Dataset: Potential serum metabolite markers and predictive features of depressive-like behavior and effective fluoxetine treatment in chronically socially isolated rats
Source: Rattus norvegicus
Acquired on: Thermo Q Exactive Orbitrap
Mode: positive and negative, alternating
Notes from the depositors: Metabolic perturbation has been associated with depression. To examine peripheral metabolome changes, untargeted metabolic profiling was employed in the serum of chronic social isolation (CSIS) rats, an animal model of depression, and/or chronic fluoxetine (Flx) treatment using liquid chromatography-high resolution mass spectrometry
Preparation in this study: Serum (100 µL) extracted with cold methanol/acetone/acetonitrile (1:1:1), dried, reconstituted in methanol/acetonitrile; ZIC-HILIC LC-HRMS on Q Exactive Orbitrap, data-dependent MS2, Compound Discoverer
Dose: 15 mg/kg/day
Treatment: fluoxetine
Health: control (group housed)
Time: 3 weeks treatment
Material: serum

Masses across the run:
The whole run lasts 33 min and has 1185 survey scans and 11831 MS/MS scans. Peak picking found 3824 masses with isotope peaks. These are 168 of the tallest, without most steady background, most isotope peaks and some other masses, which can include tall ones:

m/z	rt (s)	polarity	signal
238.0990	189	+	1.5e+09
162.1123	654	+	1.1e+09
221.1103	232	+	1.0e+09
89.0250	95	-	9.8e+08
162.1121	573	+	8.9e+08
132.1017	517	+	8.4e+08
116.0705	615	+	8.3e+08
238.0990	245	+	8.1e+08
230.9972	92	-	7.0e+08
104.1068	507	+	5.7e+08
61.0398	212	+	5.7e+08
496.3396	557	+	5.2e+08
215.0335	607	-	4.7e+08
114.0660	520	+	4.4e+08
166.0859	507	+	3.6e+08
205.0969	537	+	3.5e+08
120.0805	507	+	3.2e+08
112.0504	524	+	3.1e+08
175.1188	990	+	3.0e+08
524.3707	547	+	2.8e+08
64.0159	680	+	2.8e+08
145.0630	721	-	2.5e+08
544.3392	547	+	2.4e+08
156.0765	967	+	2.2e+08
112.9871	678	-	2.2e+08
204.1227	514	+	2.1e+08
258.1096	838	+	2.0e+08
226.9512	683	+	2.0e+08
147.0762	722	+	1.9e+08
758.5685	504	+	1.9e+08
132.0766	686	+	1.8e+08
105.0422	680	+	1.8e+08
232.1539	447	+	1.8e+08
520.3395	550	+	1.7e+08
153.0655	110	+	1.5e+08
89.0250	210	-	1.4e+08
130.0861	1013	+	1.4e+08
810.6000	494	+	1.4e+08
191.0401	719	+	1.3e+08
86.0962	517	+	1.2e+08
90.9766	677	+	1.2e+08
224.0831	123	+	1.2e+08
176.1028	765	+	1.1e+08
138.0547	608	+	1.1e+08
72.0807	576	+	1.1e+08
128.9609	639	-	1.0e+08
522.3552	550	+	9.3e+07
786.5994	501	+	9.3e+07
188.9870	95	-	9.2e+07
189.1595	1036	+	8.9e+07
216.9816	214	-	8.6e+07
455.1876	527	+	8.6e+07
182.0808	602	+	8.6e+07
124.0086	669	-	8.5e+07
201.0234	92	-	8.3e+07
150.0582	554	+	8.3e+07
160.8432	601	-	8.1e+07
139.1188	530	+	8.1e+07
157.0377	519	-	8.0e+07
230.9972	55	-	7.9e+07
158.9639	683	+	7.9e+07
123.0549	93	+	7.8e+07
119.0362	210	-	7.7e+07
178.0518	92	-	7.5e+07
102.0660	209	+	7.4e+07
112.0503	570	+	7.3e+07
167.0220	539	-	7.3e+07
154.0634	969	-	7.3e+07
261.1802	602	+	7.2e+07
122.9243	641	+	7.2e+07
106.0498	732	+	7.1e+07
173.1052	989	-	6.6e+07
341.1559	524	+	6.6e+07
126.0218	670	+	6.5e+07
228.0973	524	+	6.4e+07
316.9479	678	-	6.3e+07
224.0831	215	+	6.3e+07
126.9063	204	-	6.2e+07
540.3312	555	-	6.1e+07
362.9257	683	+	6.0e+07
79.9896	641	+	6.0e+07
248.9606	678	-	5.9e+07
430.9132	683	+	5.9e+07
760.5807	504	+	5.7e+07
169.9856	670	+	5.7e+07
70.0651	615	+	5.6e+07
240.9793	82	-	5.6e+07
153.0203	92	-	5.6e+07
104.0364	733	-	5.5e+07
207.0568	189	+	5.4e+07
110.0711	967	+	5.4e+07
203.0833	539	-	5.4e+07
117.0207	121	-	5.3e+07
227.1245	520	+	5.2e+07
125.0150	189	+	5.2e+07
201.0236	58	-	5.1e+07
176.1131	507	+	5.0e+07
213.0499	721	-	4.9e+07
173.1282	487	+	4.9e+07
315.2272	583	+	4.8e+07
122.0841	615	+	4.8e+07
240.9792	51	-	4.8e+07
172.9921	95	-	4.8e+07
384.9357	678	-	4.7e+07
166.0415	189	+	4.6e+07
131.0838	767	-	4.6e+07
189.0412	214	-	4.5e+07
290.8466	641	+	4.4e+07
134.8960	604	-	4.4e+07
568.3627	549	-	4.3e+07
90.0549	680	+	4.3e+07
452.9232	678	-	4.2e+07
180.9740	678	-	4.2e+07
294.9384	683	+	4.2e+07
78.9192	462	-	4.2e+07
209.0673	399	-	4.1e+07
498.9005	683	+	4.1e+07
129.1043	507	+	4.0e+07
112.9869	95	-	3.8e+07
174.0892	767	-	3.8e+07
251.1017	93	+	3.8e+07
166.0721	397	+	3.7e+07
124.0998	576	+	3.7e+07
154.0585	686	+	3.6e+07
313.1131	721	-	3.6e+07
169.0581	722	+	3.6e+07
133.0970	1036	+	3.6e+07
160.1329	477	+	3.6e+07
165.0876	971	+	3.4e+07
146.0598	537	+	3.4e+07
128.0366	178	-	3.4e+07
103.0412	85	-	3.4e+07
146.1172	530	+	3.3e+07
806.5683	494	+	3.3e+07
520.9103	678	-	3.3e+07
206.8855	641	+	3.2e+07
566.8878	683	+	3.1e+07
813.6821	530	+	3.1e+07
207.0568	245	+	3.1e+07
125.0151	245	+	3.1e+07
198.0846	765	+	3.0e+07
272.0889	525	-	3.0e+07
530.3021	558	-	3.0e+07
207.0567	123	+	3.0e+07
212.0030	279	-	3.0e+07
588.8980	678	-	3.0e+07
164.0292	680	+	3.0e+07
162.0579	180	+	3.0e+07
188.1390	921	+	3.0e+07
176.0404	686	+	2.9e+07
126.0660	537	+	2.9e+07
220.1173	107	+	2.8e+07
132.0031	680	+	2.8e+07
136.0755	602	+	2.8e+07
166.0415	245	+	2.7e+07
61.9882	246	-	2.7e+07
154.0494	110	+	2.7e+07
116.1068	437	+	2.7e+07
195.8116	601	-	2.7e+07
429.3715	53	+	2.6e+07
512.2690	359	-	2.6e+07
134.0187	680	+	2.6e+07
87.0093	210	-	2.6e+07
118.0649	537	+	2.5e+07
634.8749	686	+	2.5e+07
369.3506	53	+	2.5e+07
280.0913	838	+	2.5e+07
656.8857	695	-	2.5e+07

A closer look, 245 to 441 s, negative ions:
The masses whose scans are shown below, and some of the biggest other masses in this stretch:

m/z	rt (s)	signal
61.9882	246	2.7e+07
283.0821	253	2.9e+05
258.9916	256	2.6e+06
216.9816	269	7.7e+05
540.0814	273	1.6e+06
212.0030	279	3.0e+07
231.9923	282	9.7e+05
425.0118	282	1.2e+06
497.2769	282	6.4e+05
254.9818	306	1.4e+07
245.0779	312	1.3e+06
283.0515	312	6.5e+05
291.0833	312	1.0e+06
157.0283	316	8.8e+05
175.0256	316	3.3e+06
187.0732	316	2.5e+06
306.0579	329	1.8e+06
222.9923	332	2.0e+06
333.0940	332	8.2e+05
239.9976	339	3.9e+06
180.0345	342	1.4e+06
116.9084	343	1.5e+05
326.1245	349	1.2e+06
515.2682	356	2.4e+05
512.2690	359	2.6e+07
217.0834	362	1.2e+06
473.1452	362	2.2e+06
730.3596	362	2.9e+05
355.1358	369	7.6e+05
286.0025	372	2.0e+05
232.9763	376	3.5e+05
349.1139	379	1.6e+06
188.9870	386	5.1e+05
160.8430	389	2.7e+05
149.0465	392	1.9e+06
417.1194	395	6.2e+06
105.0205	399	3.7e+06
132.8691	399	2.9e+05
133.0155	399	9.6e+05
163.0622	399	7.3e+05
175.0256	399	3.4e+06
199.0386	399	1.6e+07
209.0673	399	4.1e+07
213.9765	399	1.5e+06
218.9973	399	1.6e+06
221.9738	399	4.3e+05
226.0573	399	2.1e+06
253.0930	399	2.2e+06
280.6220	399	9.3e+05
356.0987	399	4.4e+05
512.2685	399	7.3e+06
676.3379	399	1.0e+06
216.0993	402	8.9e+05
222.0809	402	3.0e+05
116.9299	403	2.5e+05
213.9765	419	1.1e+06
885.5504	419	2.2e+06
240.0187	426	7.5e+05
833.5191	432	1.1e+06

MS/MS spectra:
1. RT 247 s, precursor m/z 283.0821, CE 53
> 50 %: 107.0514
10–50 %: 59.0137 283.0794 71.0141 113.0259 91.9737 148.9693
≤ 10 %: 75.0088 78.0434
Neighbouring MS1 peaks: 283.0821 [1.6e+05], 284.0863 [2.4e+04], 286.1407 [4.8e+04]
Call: Ion C13H15O7-, likely [M-H]- of C13H16O7; structure open. Estimated probability 0.94.
Peak formulas, by exact mass: 59.0137 = C2H3O2-; 71.0141 = C3H3O2-; 75.0088 = C2H3O3-; 107.0514 = C7H7O- loss of C6H8O6

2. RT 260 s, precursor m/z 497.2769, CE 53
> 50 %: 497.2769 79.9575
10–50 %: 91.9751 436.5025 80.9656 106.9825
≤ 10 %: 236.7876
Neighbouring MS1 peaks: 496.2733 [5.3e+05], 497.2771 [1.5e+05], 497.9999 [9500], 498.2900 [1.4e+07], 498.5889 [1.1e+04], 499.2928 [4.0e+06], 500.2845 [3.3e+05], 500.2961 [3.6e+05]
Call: Best ion formula, uncertain: C26H42NO6S-. The selected precursor is its M+1 isotope peak. Estimated probability 0.74.

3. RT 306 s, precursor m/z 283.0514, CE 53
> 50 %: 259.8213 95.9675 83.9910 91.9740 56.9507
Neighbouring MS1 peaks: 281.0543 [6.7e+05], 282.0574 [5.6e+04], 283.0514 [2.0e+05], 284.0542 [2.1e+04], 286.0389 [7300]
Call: Likely inorganic or metal-containing ion. Estimated probability 0.65.

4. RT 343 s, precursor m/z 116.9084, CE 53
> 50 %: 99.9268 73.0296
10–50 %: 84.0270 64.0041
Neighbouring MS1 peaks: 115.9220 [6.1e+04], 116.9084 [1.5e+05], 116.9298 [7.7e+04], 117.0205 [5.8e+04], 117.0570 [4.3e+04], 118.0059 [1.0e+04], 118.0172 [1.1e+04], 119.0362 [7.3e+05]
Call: Likely inorganic or metal-containing ion. This scan alone may not settle the call. Estimated probability 0.78. The spectrum may be mixed.

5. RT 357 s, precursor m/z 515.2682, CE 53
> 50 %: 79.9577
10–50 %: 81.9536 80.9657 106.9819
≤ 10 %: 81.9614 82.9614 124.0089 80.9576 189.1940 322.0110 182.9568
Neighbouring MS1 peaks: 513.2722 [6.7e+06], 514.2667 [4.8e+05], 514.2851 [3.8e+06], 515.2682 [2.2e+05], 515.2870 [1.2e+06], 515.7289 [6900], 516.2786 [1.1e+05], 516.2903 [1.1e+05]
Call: Best ion formula, uncertain: C26H43O8S-. Estimated probability 0.79. The spectrum may be mixed.
Candidates for C26H44O8S [M-H]-, with the chance of each: CC(CCC(=O)OCCS(=O)(=O)O)C1CCC2C3C(O)CC4CC(O)CCC4(C)C3CC(O)C12C 22%; CC(CCC(=O)OCCS(=O)(=O)O)C1CCC2C3C(O)C(O)C4CC(O)CCC4(C)C3CCC12C (in silico) 3%; not listed 75%
Peak formulas, by exact mass: 80.9657 = HO3S-; 106.9819 = C2H3O3S-

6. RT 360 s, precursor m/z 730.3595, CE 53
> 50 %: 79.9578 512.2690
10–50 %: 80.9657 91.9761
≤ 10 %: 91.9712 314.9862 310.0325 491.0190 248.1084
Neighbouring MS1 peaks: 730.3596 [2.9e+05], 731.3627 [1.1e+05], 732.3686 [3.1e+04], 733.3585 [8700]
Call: Ranked ion formulas (unconfirmed): C43H56NO5S2- 0.33.

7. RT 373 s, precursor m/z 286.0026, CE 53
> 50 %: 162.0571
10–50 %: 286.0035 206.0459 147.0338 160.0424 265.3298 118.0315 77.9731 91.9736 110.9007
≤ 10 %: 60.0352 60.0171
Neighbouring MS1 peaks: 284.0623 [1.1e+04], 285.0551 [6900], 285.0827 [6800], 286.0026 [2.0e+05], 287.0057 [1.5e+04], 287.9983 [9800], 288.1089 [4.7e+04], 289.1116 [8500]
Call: Ion formula C10H8NO7S-; adduct and structure open. Estimated probability 0.92.
Candidates for C10H9NO7S [M-H]-, with the chance of each: O=C(O)CC1C(=O)Nc2ccc(OS(=O)(=O)O)cc21 (in silico) 14%; not listed 86%
Peak formulas, by exact mass: 147.0338 = C8H5NO2-•; 162.0571 = C9H8NO2- loss of CO5S; 206.0459 = C10H8NO4- loss of SO3; 286.0035 = precursor

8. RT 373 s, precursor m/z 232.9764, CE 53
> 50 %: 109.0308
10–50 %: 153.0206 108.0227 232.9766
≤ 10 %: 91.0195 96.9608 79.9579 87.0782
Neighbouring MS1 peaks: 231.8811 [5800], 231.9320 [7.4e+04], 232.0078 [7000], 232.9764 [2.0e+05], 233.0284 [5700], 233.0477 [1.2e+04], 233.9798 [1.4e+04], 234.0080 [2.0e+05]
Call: Ion formula C7H5O7S-; adduct and structure open. Estimated probability 0.96. Class: Organic sulfuric acids and derivatives.
Peak formulas, by exact mass: 96.9608 = HO4S- loss of C7H4O3; 108.0227 = C6H4O2-•; 109.0308 = C6H5O2- loss of CO5S; 153.0206 = C7H5O4- loss of SO3; 232.9766 = precursor

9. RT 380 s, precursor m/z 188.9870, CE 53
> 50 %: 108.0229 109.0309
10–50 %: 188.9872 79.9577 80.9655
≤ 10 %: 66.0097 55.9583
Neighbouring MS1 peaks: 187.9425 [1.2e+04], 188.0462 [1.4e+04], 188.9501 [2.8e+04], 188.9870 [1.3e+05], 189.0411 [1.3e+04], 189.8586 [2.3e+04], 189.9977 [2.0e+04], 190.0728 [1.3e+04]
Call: Ion formula C6H5O5S-; adduct and structure open. Estimated probability 0.92.
Peak formulas, by exact mass: 80.9655 = HO3S- loss of C6H4O2; 108.0229 = C6H4O2-•; 109.0309 = C6H5O2- loss of SO3; 188.9872 = precursor

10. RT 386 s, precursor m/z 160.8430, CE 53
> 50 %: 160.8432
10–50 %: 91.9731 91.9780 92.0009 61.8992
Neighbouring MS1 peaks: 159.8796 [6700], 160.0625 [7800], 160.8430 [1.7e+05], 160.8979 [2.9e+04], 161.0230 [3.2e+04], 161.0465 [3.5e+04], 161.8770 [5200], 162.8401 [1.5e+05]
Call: Likely inorganic or metal-containing ion. Estimated probability 0.65.

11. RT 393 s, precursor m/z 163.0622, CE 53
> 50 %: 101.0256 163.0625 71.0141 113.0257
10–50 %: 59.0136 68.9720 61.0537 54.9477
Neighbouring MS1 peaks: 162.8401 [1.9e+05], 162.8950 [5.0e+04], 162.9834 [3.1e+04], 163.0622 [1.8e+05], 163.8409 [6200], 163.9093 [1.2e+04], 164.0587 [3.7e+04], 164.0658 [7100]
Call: Ion formula C6H11O5-; adduct and structure open. Estimated probability 0.92.
Peak formulas, by exact mass: 59.0136 = C2H3O2- loss of C4H8O3; 71.0141 = C3H3O2- loss of C3H8O3; 101.0256 = C4H5O3- loss of C2H6O2; 113.0257 = C5H5O3-; 163.0625 = precursor

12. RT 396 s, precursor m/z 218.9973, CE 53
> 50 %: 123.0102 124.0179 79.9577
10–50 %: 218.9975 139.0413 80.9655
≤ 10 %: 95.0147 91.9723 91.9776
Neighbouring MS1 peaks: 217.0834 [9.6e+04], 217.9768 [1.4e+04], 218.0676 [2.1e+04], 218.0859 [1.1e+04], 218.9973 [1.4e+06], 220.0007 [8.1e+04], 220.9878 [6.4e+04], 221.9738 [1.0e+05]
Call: Ion C7H7O6S-, likely [M-H]- of C7H8O6S; structure open. Estimated probability 0.94. Class: Organic sulfuric acids and derivatives.
Candidates for C7H8O6S [M-H]-, with the chance of each: (4-hydroxy-2-methoxyphenyl) hydrogen sulfate, COc1cc(O)ccc1OS(=O)(=O)O 14%; COc1cc(OS(=O)(=O)O)ccc1O (in silico) 9%; not listed 77%
Peak formulas, by exact mass: 80.9655 = HO3S- loss of C7H6O3; 95.0147 = C5H3O2- loss of C2H4O4S; 124.0179 = C6H4O3-•; 139.0413 = C7H7O3- loss of SO3; 218.9975 = precursor

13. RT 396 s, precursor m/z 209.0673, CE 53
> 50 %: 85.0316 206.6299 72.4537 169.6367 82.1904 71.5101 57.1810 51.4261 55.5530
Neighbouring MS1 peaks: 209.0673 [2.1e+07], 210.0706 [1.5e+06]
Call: Appears at about the same time as scan 11, and the two masses fit one molecule, C6H12O5, as [M-H]- there and [M+HCOO]- here. That would make the ion C7H13O7-.

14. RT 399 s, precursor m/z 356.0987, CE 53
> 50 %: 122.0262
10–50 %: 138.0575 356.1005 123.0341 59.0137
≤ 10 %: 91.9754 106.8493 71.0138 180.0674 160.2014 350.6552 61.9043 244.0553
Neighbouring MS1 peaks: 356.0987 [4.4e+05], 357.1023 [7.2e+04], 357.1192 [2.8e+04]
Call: Best ion formula, uncertain: C15H18NO9-. Estimated probability 0.51.
Peak formulas, by exact mass: 59.0137 = C2H3O2-; 71.0138 = C3H3O2-; 122.0262 = C6H4NO2-; 138.0575 = C7H8NO2-; 180.0674 = C9H10NO3- loss of C6H8O6; 356.1005 = precursor

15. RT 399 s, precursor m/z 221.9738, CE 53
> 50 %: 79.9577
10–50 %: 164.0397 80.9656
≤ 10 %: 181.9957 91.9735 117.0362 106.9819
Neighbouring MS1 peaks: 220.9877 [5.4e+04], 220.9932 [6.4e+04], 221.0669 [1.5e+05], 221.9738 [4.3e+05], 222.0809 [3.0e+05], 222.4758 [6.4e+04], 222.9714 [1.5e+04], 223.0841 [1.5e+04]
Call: Likely inorganic or metal-containing ion. Estimated probability 0.80.

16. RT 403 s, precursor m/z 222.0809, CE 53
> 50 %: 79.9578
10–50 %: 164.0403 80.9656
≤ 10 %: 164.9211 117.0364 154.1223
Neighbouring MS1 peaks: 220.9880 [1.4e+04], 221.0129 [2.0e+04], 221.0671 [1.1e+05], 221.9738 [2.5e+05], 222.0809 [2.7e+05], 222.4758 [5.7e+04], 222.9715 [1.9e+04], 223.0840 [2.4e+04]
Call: Probably not a sample metabolite as such: calcium adduct ion, CaC10H16NO2-. Estimated probability 0.73. The spectrum may be mixed.

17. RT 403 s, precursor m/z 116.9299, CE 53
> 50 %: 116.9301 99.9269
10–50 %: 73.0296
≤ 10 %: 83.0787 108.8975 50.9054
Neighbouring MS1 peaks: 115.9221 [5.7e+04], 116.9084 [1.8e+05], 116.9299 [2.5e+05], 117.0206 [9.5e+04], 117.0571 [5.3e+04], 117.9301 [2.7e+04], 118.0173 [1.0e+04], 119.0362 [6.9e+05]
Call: Likely inorganic or metal-containing ion. Estimated probability 0.65. The spectrum may be mixed.

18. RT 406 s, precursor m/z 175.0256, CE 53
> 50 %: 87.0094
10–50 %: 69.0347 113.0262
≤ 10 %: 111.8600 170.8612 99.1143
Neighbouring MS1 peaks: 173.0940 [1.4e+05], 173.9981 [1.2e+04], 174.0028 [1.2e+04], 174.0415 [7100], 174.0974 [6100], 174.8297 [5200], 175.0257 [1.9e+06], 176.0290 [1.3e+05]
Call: Best ion formula, uncertain: C6H7O6-. Estimated probability 0.86.
Peak formulas, by exact mass: 69.0347 = C4H5O- loss of C2H2O5; 87.0094 = C3H3O3- loss of C3H4O3

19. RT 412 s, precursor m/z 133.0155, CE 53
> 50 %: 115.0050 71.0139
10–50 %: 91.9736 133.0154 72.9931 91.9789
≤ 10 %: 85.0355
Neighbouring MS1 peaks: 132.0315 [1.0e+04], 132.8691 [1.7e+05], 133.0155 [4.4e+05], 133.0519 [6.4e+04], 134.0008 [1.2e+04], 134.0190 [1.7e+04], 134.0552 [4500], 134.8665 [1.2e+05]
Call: Mass differences fit H2O to 115.0050.

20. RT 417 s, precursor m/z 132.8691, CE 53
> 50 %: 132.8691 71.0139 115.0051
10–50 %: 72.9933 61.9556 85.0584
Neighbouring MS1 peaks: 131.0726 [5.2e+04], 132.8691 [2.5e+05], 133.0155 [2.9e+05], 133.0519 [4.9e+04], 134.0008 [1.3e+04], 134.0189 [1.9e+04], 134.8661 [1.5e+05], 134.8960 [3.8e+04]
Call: Unknown. The spectrum may be mixed.

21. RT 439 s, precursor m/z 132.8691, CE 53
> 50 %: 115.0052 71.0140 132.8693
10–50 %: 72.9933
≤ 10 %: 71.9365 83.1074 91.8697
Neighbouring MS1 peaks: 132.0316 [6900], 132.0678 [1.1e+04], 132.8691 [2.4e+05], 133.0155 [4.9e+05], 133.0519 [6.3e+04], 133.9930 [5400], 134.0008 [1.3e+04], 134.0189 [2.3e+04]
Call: Unassigned. The spectrum may be mixed.

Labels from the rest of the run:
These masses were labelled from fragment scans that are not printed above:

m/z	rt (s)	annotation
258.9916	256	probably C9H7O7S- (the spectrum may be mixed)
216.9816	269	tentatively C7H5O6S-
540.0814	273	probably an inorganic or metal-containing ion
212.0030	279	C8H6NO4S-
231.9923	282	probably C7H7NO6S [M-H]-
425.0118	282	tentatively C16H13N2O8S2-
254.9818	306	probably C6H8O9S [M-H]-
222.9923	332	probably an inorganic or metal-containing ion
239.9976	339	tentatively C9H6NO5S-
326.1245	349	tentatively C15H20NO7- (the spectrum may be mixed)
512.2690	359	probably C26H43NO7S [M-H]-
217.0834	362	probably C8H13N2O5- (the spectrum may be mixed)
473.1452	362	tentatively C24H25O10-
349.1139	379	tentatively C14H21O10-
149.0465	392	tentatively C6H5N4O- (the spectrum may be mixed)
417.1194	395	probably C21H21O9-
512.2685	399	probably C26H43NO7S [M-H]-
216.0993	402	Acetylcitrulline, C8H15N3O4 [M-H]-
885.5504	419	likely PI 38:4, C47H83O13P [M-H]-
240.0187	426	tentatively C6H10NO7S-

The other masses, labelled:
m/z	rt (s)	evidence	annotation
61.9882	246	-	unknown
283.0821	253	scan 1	probably C13H16O7 [M-H]-
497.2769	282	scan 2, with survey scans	probably an isotope peak of 496.2736
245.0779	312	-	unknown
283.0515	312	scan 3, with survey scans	probably an isotope peak of 281.0545
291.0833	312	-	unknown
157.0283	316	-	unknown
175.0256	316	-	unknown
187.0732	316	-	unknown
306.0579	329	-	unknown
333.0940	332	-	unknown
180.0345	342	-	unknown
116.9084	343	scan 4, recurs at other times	probably an inorganic or metal-containing ion (perhaps background, or a peak's tail)
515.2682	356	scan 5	tentatively C26H43O8S- (the spectrum may be mixed)
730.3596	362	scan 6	unknown
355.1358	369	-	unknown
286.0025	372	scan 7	C10H8NO7S-
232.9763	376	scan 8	C7H5O7S-
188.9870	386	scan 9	C6H5O5S-
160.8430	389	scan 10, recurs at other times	probably an inorganic or metal-containing ion (perhaps background, or a peak's tail)
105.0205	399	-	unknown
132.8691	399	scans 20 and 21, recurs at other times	unknown (perhaps background, or a peak's tail)
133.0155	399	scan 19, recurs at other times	unknown (perhaps background, or a peak's tail)
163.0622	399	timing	probably [M-H]- of the molecule that gives 209.0673 (tentatively C6H12O5)
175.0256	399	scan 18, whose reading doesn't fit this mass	unknown
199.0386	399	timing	probably [M+Cl]- of the molecule that gives 209.0673 (tentatively C6H12O5)
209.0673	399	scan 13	tentatively C7H13O7- (the spectrum may be mixed), which with 163.0622, 199.0386 and 226.0573 fits [M+HCOO]- of C6H12O5
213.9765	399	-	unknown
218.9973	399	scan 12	probably C7H8O6S [M-H]-
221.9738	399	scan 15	probably an inorganic or metal-containing ion
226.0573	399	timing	probably [M+NO3]- of the molecule that gives 209.0673 (tentatively C6H12O5)
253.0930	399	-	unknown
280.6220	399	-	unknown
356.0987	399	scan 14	tentatively C15H18NO9-
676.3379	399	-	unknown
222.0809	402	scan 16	probably a calcium adduct ion
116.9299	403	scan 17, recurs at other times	probably an inorganic or metal-containing ion (perhaps background, or a peak's tail)
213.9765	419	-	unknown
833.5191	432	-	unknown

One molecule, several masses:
- At 399 s, 4 masses probably come from one molecule, C6H12O5: 209.0673 [M+HCOO]-, 163.0622 [M-H]-, 199.0386 [M+Cl]- and 226.0573 [M+NO3]-.